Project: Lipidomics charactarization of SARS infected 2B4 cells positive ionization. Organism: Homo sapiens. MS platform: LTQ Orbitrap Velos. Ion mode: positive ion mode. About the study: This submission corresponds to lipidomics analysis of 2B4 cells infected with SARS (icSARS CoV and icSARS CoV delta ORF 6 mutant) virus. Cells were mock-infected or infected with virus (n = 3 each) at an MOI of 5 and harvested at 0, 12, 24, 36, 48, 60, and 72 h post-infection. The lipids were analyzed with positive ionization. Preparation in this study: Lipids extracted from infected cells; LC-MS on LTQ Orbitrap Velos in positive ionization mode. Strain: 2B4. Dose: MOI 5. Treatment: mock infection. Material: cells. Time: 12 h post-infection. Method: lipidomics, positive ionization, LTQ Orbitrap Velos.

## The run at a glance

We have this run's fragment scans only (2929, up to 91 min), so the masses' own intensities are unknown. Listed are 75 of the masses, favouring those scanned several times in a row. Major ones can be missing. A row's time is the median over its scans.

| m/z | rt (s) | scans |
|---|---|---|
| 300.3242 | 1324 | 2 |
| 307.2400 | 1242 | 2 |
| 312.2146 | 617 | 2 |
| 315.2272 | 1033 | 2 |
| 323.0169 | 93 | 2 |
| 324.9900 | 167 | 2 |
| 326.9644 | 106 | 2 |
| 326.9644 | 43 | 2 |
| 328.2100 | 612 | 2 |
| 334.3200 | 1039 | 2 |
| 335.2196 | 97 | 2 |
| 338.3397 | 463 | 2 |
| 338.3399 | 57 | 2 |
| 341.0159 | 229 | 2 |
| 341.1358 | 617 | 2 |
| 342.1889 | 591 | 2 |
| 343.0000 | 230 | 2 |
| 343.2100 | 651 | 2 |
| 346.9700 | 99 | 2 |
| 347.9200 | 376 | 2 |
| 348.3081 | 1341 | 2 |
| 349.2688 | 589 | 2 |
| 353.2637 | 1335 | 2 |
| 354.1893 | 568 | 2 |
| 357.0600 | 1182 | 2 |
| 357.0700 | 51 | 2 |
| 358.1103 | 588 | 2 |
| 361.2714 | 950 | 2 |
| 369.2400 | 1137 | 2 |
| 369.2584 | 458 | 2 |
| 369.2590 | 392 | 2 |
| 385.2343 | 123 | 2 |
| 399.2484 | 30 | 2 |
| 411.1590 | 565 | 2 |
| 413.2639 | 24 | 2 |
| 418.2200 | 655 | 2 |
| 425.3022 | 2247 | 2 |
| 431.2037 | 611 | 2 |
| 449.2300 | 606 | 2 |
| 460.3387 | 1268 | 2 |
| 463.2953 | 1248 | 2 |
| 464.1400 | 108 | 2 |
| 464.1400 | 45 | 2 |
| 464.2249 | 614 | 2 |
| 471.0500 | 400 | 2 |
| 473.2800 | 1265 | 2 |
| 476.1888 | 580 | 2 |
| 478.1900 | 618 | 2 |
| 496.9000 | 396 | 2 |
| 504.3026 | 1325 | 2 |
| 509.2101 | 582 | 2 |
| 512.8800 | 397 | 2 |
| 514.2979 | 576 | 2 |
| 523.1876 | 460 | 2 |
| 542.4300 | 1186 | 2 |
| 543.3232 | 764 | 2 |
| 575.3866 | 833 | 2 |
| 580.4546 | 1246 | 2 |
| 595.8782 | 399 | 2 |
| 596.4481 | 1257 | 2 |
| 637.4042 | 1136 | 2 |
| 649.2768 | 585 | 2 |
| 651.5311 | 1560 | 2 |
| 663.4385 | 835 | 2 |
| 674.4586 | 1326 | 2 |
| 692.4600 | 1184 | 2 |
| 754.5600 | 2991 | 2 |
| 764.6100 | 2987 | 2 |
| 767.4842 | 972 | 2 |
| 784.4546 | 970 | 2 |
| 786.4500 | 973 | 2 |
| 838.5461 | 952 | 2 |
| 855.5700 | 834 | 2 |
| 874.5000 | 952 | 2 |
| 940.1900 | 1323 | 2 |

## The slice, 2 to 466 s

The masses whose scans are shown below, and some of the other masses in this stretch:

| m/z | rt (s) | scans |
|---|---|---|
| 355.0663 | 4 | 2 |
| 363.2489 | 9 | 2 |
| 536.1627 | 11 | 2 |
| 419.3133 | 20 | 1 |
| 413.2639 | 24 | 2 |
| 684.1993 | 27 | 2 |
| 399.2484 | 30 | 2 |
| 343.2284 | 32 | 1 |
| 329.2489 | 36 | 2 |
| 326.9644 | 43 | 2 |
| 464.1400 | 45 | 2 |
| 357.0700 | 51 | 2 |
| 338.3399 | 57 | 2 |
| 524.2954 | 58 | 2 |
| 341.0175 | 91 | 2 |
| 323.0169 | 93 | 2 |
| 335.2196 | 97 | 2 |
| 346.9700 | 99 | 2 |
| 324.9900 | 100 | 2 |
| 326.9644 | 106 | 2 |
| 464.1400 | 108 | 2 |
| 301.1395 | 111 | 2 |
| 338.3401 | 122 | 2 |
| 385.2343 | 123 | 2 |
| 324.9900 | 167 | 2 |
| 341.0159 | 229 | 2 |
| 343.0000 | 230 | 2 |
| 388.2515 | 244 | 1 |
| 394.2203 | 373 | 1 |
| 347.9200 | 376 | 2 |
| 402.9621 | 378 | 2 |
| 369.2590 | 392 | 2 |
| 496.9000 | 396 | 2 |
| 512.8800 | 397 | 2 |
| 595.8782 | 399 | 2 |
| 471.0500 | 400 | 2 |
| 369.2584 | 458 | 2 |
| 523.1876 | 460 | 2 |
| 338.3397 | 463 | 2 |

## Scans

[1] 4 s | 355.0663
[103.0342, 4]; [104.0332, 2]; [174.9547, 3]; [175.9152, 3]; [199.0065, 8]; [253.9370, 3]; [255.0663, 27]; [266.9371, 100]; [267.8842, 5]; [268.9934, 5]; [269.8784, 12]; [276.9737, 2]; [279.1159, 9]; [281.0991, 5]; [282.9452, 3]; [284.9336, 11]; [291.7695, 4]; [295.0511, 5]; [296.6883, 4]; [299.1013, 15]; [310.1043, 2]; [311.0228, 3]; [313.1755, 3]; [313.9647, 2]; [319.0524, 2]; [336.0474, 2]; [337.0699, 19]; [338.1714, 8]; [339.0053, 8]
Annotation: Reads as siloxane background ion. This scan alone may not settle the call.

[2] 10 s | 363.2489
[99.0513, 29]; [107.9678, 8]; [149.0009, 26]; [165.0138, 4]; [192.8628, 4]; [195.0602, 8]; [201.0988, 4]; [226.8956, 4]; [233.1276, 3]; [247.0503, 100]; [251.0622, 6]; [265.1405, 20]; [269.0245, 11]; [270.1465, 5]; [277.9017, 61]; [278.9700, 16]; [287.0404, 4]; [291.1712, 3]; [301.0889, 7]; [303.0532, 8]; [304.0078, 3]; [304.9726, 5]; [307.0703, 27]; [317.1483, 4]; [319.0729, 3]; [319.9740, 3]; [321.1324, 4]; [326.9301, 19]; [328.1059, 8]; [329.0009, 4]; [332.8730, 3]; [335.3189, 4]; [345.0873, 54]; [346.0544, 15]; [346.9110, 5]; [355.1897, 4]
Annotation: Ion formula probably C22H35O4+. This scan alone may not settle the call. Some main peaks are unassigned, so the spectrum may be mixed.

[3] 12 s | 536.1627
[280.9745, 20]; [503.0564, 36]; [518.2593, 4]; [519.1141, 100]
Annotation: Reads as siloxane background ion. This scan alone may not settle the call.

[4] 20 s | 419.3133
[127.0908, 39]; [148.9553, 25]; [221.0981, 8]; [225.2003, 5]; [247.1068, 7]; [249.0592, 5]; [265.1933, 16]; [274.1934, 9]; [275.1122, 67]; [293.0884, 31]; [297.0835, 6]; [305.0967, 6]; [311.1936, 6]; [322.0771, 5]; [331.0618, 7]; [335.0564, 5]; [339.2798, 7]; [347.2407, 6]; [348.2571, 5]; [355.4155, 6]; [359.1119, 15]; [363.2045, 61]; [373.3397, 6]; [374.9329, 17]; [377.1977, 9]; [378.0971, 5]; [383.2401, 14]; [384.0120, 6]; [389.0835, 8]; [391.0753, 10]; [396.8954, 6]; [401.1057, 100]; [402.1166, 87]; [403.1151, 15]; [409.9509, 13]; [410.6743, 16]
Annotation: Ion formula probably C26H43O4+. This scan alone may not settle the call. Some main peaks are unassigned, so the spectrum may be mixed.

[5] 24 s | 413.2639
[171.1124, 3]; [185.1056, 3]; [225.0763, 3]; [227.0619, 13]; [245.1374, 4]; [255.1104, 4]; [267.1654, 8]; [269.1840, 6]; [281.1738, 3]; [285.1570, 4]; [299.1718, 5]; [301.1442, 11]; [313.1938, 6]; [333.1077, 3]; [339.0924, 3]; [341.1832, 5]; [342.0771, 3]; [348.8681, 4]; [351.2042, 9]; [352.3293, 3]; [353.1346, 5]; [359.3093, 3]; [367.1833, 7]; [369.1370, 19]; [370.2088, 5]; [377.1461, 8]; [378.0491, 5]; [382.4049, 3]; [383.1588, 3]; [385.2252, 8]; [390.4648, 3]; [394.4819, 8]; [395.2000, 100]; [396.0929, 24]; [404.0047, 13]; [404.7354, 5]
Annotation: Ion formula probably C24H38NaO4+. This scan alone may not settle the call. Some main peaks are unassigned, so the spectrum may be mixed.

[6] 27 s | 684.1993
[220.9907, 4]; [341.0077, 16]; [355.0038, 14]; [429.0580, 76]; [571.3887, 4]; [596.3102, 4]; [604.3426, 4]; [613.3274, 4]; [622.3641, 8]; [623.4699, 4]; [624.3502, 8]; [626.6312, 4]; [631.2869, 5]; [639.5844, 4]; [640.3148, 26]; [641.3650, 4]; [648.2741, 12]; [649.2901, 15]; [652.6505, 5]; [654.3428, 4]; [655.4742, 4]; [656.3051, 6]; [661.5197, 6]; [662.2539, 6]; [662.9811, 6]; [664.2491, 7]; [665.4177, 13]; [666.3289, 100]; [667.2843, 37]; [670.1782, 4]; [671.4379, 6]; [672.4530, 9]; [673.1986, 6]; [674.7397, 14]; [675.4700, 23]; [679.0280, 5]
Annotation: Reads as siloxane background ion. This scan alone may not settle the call.

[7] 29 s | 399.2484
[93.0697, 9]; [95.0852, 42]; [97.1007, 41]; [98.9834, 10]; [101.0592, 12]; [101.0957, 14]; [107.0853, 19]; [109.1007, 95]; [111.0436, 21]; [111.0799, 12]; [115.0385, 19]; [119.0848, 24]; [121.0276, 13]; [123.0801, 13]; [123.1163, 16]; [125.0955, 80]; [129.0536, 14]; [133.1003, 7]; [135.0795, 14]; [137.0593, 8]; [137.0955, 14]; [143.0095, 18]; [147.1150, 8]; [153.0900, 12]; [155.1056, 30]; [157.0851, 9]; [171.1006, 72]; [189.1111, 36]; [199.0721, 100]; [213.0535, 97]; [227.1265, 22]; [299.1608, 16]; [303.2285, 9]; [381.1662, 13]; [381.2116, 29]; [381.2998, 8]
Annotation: [M+H]+ of C18H39O7P; best candidate, uncertain: Tri(butoxyethyl)phosphate, CCCCOCCOP(=O)(OCCOCCCC)OCCOCCCC. Likely class: Organic phosphoric acids and derivatives. This scan alone may not settle the call.
Ranked candidates for C18H39O7P [M+H]+:
- 0.69 Tri(butoxyethyl)phosphate, CCCCOCCOP(=O)(OCCOCCCC)OCCOCCCC
- 0.04 tris[1-(2-methylpropoxy)ethyl] phosphate, CC(C)COC(C)OP(=O)(OC(C)OCC(C)C)OC(C)OCC(C)C
- 0.03 tris[2-(2-methylpropoxy)ethyl] phosphate, CC(C)COCCOP(=O)(OCCOCC(C)C)OCCOCC(C)C
- 0.24 none of these
Peak formulas, by exact mass:
- 93.0697 C7H9+
- 95.0852 C7H11+
- 97.1007 C7H13+
- 98.9834 H4O4P+
- 101.0592 C5H9O2+
- 101.0957 C6H13O+
- 107.0853 C8H11+
- 109.1007 C8H13+
- 111.0436 C6H7O2+
- 111.0799 C7H11O+
- 115.0385 C5H7O3+
- 119.0848 C9H11+
- 121.0276 C7H5O2+
- 123.0801 C8H11O+
- 123.1163 C9H15+
- 125.0955 C8H13O+
- 129.0536 C6H9O3+
- 133.1003 C10H13+
- 135.0795 C9H11O+
- 137.0593 C8H9O2+
- 137.0955 C9H13O+
- 143.0095 C2H8O5P+
- 147.1150 C11H15+
- 153.0900 C9H13O2+
- 155.1056 C9H15O2+
- 157.0851 C8H13O3+
- 171.1006 C9H15O3+
- 189.1111 C9H17O4+
- 199.0721 C6H16O5P+
- 299.1608 C12H28O6P+

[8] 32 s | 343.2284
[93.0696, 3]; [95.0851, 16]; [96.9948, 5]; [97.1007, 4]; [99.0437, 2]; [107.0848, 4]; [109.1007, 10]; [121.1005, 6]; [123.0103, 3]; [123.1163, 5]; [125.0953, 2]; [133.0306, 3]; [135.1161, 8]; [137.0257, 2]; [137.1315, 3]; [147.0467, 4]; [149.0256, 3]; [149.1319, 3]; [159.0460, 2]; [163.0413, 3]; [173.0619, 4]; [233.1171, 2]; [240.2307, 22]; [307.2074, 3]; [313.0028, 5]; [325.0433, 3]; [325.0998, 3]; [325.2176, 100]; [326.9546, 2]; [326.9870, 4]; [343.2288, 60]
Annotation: Precursor loses H2O to 325.2176. Formula candidates: C19H35O3S+, score 0.25.

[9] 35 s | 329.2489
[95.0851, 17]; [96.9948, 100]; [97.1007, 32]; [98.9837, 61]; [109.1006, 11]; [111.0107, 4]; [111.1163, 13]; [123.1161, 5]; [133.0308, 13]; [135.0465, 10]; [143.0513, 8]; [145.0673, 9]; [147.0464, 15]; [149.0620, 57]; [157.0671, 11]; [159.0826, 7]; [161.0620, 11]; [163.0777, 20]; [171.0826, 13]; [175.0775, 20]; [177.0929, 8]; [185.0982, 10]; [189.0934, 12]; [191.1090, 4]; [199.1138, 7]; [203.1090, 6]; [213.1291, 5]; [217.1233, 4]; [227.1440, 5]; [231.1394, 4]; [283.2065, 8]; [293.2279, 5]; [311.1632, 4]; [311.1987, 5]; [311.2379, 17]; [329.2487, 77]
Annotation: Precursor loses H2O to 311.2379. Low-mass fragments fit 111.1163 C8H15+, 97.1007 C7H13+.

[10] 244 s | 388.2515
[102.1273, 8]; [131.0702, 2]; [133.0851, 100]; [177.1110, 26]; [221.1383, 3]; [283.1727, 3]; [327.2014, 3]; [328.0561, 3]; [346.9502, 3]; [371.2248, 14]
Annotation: C16H34O9, seen as [M+NH4]+; assigned to Octaethylene glycol, OCCOCCOCCOCCOCCOCCOCCOCCO. Likely class: Organooxygen compounds.
Ranked candidates for C16H34O9 [M+NH4]+:
- 0.90 Octaethylene glycol, OCCOCCOCCOCCOCCOCCOCCOCCO
- 0.10 none of these
Peak formulas, by exact mass:
- 133.0851 C6H13O3+ from *CCOCCOCCO
- 177.1110 C8H17O4+ from *CCOCCOCCOCCO
- 371.2248 C16H35O9+

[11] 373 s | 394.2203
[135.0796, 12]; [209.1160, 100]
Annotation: C21H28O6, seen as [M+NH4]+; assigned to Bisphenol A bis(2,3-dihydroxypropyl) ether, CC(C)(c1ccc(OCC(O)CO)cc1)c1ccc(OCC(O)CO)cc1. Likely class: Benzene and substituted derivatives.
Ranked candidates for C21H28O6 [M+NH4]+:
- 0.97 Bisphenol A bis(2,3-dihydroxypropyl) ether, CC(C)(c1ccc(OCC(O)CO)cc1)c1ccc(OCC(O)CO)cc1
- 0.03 none of these
Peak formulas, by exact mass:
- 135.0796 C9H11O+
- 209.1160 C12H17O3+ from *C(C)(C)c1ccc(OCC(O)CO)cc1

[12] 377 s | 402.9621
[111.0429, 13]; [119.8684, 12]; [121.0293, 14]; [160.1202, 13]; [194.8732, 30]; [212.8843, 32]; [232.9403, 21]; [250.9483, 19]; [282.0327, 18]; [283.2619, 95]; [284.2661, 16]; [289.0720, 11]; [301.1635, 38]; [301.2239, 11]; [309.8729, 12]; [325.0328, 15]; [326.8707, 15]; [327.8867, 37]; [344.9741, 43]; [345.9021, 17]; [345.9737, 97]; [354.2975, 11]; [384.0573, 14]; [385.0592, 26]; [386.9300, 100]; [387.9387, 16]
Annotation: Reads as inorganic or metal-containing ion.

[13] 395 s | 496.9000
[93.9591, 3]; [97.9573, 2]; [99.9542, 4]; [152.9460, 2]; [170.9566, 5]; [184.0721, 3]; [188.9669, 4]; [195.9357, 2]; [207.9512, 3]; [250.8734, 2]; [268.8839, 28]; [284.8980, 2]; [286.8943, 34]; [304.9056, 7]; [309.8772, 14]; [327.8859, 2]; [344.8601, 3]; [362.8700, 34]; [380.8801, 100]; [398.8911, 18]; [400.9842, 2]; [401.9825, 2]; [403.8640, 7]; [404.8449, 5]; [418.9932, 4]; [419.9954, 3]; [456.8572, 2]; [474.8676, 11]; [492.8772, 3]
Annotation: Reads as inorganic or metal-containing ion.

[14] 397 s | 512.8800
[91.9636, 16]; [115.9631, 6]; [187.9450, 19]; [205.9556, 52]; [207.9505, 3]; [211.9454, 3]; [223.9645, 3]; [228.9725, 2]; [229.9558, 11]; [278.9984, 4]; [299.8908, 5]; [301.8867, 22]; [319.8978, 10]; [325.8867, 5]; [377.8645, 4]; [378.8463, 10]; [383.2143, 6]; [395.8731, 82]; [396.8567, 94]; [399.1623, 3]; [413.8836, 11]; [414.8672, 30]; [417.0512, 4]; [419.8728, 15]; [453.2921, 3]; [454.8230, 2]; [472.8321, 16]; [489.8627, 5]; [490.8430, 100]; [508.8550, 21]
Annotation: Reads as inorganic or metal-containing ion.

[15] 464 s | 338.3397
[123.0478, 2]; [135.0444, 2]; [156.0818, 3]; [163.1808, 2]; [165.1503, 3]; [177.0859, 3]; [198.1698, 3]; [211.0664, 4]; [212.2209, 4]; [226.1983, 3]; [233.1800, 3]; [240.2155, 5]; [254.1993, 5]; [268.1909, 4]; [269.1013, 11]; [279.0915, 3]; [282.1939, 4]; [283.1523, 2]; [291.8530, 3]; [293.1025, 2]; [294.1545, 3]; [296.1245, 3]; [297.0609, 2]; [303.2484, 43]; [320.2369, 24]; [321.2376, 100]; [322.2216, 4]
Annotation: Ion formula probably C22H44NO+. This scan alone may not settle the call. Some main peaks are unassigned, so the spectrum may be mixed.

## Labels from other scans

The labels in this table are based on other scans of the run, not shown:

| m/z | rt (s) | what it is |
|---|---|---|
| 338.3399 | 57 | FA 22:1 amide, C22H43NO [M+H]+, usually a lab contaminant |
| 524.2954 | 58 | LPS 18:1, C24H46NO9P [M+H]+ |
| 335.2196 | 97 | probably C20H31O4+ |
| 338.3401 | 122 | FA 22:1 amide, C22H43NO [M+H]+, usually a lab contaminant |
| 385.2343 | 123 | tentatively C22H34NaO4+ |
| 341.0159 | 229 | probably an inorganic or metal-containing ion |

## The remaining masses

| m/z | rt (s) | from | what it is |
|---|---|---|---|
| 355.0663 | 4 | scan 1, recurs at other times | probably a siloxane background ion (perhaps background, or a peak's tail) |
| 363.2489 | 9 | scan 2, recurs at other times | tentatively C22H35O4+ (the spectrum may be mixed) (perhaps background, or a peak's tail) |
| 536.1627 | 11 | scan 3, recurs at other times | probably a siloxane background ion (perhaps background, or a peak's tail) |
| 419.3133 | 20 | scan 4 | tentatively C26H43O4+ (the spectrum may be mixed) |
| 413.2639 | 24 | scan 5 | tentatively C24H38NaO4+ (the spectrum may be mixed) |
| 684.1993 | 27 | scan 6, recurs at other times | probably a siloxane background ion (perhaps background, or a peak's tail) |
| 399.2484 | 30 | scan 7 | tentatively Tri(butoxyethyl)phosphate, C18H39O7P [M+H]+, usually a lab contaminant |
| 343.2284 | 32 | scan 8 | unknown |
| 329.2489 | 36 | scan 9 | unknown |
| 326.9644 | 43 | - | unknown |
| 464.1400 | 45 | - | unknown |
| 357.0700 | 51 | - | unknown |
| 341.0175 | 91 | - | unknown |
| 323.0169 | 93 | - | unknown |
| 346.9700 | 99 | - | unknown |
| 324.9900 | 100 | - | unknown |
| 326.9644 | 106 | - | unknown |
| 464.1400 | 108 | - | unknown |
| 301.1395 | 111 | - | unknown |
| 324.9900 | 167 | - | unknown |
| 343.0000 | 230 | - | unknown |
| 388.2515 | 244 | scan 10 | Octaethylene glycol, C16H34O9 [M+NH4]+, usually a lab contaminant |
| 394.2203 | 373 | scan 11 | Bisphenol A bis(2,3-dihydroxypropyl) ether, C21H28O6 [M+NH4]+, usually a lab contaminant |
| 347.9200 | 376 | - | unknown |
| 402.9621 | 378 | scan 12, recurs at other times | probably an inorganic or metal-containing ion (perhaps background, or a peak's tail) |
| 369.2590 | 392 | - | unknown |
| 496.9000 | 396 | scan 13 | probably an inorganic or metal-containing ion |
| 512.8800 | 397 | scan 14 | probably an inorganic or metal-containing ion |
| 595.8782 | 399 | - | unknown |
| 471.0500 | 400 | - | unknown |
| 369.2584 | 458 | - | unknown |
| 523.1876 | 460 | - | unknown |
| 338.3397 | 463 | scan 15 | tentatively C22H44NO+ (the spectrum may be mixed) |